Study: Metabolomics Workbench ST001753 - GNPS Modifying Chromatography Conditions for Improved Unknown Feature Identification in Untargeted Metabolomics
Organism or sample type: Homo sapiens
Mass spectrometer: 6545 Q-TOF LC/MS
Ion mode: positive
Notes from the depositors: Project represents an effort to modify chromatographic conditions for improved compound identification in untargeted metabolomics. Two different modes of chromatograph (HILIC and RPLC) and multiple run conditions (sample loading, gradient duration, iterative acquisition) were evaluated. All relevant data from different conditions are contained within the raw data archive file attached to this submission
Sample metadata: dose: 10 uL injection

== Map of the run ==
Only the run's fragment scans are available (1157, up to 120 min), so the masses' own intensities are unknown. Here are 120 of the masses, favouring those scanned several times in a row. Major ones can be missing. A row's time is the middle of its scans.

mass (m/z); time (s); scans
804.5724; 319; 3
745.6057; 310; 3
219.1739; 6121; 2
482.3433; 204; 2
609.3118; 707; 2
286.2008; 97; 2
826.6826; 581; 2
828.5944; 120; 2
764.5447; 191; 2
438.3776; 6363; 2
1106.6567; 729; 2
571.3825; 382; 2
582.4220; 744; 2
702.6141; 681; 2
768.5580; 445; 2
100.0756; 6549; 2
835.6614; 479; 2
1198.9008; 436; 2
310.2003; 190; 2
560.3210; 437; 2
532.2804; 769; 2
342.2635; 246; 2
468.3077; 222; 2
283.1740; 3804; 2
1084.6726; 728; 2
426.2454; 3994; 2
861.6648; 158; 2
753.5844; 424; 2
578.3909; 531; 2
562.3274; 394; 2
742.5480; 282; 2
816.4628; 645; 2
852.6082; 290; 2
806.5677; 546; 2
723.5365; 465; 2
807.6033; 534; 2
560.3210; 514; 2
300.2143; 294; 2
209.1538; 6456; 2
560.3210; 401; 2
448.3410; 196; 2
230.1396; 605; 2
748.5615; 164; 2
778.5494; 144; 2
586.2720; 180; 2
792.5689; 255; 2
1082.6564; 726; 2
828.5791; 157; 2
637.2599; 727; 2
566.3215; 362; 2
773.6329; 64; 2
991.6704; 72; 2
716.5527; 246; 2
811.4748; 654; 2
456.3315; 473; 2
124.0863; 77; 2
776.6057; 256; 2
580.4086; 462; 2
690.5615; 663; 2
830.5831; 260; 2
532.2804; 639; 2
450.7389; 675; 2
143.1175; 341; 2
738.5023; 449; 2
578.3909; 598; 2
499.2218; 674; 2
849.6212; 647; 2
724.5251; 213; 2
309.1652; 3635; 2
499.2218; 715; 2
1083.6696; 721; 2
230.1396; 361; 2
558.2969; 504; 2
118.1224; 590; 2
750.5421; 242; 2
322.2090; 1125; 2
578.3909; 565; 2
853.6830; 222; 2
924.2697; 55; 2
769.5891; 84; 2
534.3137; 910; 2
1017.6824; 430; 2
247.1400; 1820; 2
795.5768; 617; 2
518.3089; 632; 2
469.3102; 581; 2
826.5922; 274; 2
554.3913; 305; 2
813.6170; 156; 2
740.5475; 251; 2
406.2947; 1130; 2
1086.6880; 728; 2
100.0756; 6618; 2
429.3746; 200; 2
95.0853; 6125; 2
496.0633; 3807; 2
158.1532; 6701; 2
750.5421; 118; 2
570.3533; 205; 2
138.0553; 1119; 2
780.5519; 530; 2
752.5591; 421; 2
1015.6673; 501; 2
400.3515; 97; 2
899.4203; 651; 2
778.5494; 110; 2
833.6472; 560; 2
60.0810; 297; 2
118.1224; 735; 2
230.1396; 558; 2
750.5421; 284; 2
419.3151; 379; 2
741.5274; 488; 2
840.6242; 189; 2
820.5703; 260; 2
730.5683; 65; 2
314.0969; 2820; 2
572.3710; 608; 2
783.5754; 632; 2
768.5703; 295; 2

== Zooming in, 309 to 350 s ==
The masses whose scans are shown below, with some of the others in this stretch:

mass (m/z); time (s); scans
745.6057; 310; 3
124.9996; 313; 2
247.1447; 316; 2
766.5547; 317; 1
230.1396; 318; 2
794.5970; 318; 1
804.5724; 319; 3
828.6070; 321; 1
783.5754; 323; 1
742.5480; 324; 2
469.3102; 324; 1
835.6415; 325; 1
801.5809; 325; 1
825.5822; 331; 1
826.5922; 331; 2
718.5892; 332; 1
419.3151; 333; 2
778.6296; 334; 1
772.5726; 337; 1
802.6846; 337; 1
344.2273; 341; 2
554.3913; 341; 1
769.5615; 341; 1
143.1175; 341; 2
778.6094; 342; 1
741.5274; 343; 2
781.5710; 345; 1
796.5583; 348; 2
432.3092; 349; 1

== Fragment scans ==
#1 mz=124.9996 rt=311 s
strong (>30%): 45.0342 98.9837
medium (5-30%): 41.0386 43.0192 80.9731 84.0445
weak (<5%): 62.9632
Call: C2H6O4P+; most likely C2H5O4P as [M+H]+. No structure assigned. Confidence 0.73.
Candidates, with the chance of each:
  O=P1(O)OCCO1 as [M+H]+: 0.22
  2-Hydroxyethyl phosphate, O=P(O)(O)OCCO as [M+H-H2O]+: 0.08
  other: 0.70
Peaks:
  45.0342 C2H5O+ loss of HPO3
  80.9731 H2O3P+ loss of C2H4O
  98.9837 H4O4P+ loss of C2H2

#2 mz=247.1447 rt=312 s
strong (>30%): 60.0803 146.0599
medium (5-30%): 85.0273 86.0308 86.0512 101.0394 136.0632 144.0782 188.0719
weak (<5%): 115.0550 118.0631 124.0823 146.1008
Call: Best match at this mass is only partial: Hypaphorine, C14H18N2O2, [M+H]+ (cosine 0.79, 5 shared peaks). Ranked ion formulas (unconfirmed): C14H19N2O2+, score 0.29. Precursor loses C3H9N to 188.0719. Low-mass fragments fit 60.0803 C3H10N+.

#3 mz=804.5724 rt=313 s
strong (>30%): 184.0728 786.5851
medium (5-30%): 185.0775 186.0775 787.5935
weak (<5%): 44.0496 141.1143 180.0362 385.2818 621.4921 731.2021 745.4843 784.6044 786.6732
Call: Tentatively the lipid PS 37:1 (C43H82NO10P, [M+H]+). Confidence 0.63.

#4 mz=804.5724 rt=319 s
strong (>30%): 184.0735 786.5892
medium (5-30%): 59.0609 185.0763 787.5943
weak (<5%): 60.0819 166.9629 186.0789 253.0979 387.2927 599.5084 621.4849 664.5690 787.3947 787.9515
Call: Tentatively the lipid PS 37:1 (C43H82NO10P, [M+H]+).

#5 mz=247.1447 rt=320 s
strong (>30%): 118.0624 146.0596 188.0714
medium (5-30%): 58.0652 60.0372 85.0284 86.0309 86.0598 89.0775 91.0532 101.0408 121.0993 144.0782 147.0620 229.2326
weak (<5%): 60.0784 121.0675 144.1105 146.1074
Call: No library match. No formula scored well. Precursor loses C3H9N to 188.0714. Low-mass fragments fit 91.0532 C7H7+, 86.0598 C4H8NO+, 85.0284 C4H5O2+, 58.0652 C3H8N+.

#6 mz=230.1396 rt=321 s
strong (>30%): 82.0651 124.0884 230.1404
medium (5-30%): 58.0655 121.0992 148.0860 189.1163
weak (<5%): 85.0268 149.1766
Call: Ion formula C12H16N5+; adduct and structure open. Confidence 0.92. Class: Diazines. A better scan would help confirm this.
Peaks:
  58.0655 C3H8N+ loss of C9H8N4
  82.0651 C5H8N+ loss of C7H8N4
  148.0860 C8H10N3+ loss of C4H6N2
  230.1404 C12H16N5+ (precursor)

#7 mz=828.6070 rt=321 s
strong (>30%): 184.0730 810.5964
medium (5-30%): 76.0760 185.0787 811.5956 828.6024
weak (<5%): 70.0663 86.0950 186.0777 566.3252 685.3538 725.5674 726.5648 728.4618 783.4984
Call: Probably PC 38:3;O, C46H86NO9P, as [M+H]+. Confidence 0.71.
Peaks:
  76.0760 C3H10NO+
  810.5964 C46H85NO8P+ loss of H2O
  828.6024 C46H87NO9P+ (precursor)

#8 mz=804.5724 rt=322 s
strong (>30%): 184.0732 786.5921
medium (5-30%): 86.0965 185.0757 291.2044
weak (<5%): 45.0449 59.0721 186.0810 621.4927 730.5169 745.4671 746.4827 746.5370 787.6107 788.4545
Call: Tentatively the lipid PS 37:1 (C43H82NO10P, [M+H]+). Confidence 0.63.
Peaks:
  86.0965 C5H12N+

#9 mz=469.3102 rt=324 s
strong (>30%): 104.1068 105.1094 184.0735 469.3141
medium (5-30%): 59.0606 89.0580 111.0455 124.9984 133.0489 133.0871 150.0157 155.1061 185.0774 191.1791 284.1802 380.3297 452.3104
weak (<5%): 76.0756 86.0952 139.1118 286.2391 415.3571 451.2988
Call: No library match. No formula scored well. Low-mass fragments fit 104.1068 C5H14NO+, 59.0606 C2H7N2+.

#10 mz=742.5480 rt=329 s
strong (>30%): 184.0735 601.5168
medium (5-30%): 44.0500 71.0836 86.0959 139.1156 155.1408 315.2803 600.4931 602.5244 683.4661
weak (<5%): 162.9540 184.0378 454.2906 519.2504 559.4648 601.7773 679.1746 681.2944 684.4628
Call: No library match. No formula scored well. Low-mass fragments fit 86.0959 C5H12N+, 44.0500 C2H6N+.

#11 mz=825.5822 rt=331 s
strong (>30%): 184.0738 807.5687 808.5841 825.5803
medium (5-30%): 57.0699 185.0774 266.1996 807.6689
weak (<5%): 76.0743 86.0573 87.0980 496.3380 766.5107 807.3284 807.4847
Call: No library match. No formula scored well. Precursor loses H2O to 807.5687. Low-mass fragments fit 57.0699 C4H9+.

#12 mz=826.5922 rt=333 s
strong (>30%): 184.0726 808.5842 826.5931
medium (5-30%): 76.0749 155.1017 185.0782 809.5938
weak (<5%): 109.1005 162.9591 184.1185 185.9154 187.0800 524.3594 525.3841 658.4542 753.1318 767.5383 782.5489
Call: C46H85NO9P+; most likely C46H84NO9P as [M+H]+. No structure assigned. Confidence 0.83. Class: Glycerophospholipids.
Peaks:
  76.0749 C3H10NO+
  109.1005 C8H13+
  808.5842 C46H83NO8P+ loss of H2O
  809.5938 C46H84NO8P+•
  826.5931 C46H85NO9P+ (precursor)

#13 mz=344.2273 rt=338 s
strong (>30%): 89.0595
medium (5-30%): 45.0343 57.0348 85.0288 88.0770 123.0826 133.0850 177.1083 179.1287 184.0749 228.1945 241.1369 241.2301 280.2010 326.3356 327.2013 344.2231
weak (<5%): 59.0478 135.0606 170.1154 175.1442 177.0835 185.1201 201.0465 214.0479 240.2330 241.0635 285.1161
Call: Tentatively heptaethylene glycol, OCCOCCOCCOCCOCCOCCOCCO (C14H30O8, [M+NH4]+). Confidence 0.61.
Candidates for C14H30O8 [M+NH4]+, with the chance of each:
  heptaethylene glycol, OCCOCCOCCOCCOCCOCCOCCO: 0.61
  other: 0.39
Peaks:
  45.0343 C2H5O+
  85.0288 C4H5O2+
  89.0595 C4H9O2+
  133.0850 C6H13O3+
  228.1945 C13H26NO2+
  327.2013 C14H31O8+ loss of NH3
  344.2231 C14H34NO8+ (precursor)

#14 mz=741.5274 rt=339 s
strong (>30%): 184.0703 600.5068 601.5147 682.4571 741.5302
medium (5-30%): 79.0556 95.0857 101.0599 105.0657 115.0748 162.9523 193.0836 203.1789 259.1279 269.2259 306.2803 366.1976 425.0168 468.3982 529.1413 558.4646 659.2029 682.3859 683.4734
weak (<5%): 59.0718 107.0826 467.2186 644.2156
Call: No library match. No formula scored well. Precursor loses C2H8NO4P to 600.5068. Low-mass fragments fit 105.0657 C3H9N2O2+, 101.0599 C5H9O2+, 95.0857 C7H11+.

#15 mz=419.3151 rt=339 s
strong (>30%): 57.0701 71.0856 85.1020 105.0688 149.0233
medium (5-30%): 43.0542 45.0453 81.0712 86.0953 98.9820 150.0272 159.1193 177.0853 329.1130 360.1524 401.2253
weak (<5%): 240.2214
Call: Tentative composition C26H43O4+. This spectrum alone may not be enough to confirm it. Confidence 0.72.
Peaks:
  43.0542 C3H7+
  57.0701 C4H9+
  71.0856 C5H11+
  105.0688 C8H9+
  149.0233 C8H5O3+

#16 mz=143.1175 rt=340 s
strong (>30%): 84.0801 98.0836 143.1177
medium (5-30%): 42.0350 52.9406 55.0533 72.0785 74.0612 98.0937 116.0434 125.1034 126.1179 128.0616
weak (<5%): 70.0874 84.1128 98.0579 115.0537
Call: C7H15N2O+; most likely C7H14N2O as [M+H]+. No structure assigned.

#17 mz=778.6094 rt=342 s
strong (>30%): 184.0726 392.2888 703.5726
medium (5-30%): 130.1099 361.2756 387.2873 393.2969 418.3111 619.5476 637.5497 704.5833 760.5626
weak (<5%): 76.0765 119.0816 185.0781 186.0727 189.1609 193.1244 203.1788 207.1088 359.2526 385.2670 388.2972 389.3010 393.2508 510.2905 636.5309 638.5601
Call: Tentatively the lipid LPC 38:4 (C46H86NO7P, [M+H-H2O]+). Confidence 0.58.
Peaks:
  76.0765 C3H10NO+
  387.2873 C25H39O3+
  418.3111 C29H40NO+
  636.5309 C35H75NO6P+ loss of C11H10
  637.5497 C36H78O6P+ loss of C10H7N

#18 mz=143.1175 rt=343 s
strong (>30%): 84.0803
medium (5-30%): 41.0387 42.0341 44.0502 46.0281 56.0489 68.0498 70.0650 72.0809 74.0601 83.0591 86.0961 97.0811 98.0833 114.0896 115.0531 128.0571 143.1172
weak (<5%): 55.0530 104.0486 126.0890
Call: C7H15N2O+; most likely C7H14N2O as [M+H]+. No structure assigned. Confidence 0.87.
Peaks:
  41.0387 C3H5+ loss of C4H10N2O
  42.0341 C2H4N+ loss of C5H11NO
  44.0502 C2H6N+ loss of C5H9NO
  46.0281 CH4NO+ loss of C6H11N
  56.0489 C3H6N+ loss of C4H9NO
  68.0498 C4H6N+ loss of C3H9NO
  70.0650 C4H8N+ loss of C3H7NO
  72.0809 C4H10N+ loss of C3H5NO
  74.0601 C3H8NO+ loss of C4H7N
  84.0803 C5H10N+ loss of C2H5NO
  86.0961 C5H12N+ loss of C2H3NO
  143.1172 C7H15N2O+ (precursor)

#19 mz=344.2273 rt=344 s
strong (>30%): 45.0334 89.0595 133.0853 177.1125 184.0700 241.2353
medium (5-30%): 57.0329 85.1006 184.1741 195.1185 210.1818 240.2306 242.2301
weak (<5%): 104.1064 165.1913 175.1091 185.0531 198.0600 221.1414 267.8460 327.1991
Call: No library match. No formula scored well. Low-mass fragments fit 89.0595 C4H9O2+, 85.1006 C6H13+, 57.0329 C3H5O+, 45.0334 C2H5O+.

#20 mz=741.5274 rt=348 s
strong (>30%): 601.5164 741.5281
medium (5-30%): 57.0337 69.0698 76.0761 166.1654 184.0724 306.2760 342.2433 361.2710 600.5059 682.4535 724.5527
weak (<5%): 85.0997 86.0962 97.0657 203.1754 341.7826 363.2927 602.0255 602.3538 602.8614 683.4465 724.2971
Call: Tentative composition C41H75NO8P+. The selected precursor is its M+1 isotope peak. Confidence 0.54.

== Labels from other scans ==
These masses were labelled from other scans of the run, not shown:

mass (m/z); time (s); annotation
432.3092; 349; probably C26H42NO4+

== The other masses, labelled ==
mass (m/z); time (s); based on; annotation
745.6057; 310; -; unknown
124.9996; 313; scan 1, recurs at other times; probably C2H5O4P [M+H]+ (perhaps background, or a peak's tail)
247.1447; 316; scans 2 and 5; unknown
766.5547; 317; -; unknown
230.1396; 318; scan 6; probably C12H16N5+
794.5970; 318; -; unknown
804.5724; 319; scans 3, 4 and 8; tentatively PS 37:1, C43H82NO10P [M+H]+
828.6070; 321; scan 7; likely PC 38:3;O, C46H86NO9P [M+H]+
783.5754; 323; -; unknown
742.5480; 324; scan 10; unknown
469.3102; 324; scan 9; unknown
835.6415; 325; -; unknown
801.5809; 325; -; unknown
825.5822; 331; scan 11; unknown
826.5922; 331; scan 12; probably C46H84NO9P [M+H]+
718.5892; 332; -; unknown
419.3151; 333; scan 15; tentatively C26H43O4+
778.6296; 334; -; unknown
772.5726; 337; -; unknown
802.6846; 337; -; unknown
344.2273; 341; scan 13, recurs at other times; tentatively heptaethylene glycol, C14H30O8 [M+NH4]+, usually a lab contaminant (perhaps background, or a peak's tail)
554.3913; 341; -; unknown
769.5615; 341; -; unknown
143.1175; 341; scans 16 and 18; probably C7H14N2O [M+H]+
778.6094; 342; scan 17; tentatively LPC 38:4, C46H86NO7P [M+H-H2O]+
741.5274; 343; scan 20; perhaps an isotope peak of C41H75NO8P+
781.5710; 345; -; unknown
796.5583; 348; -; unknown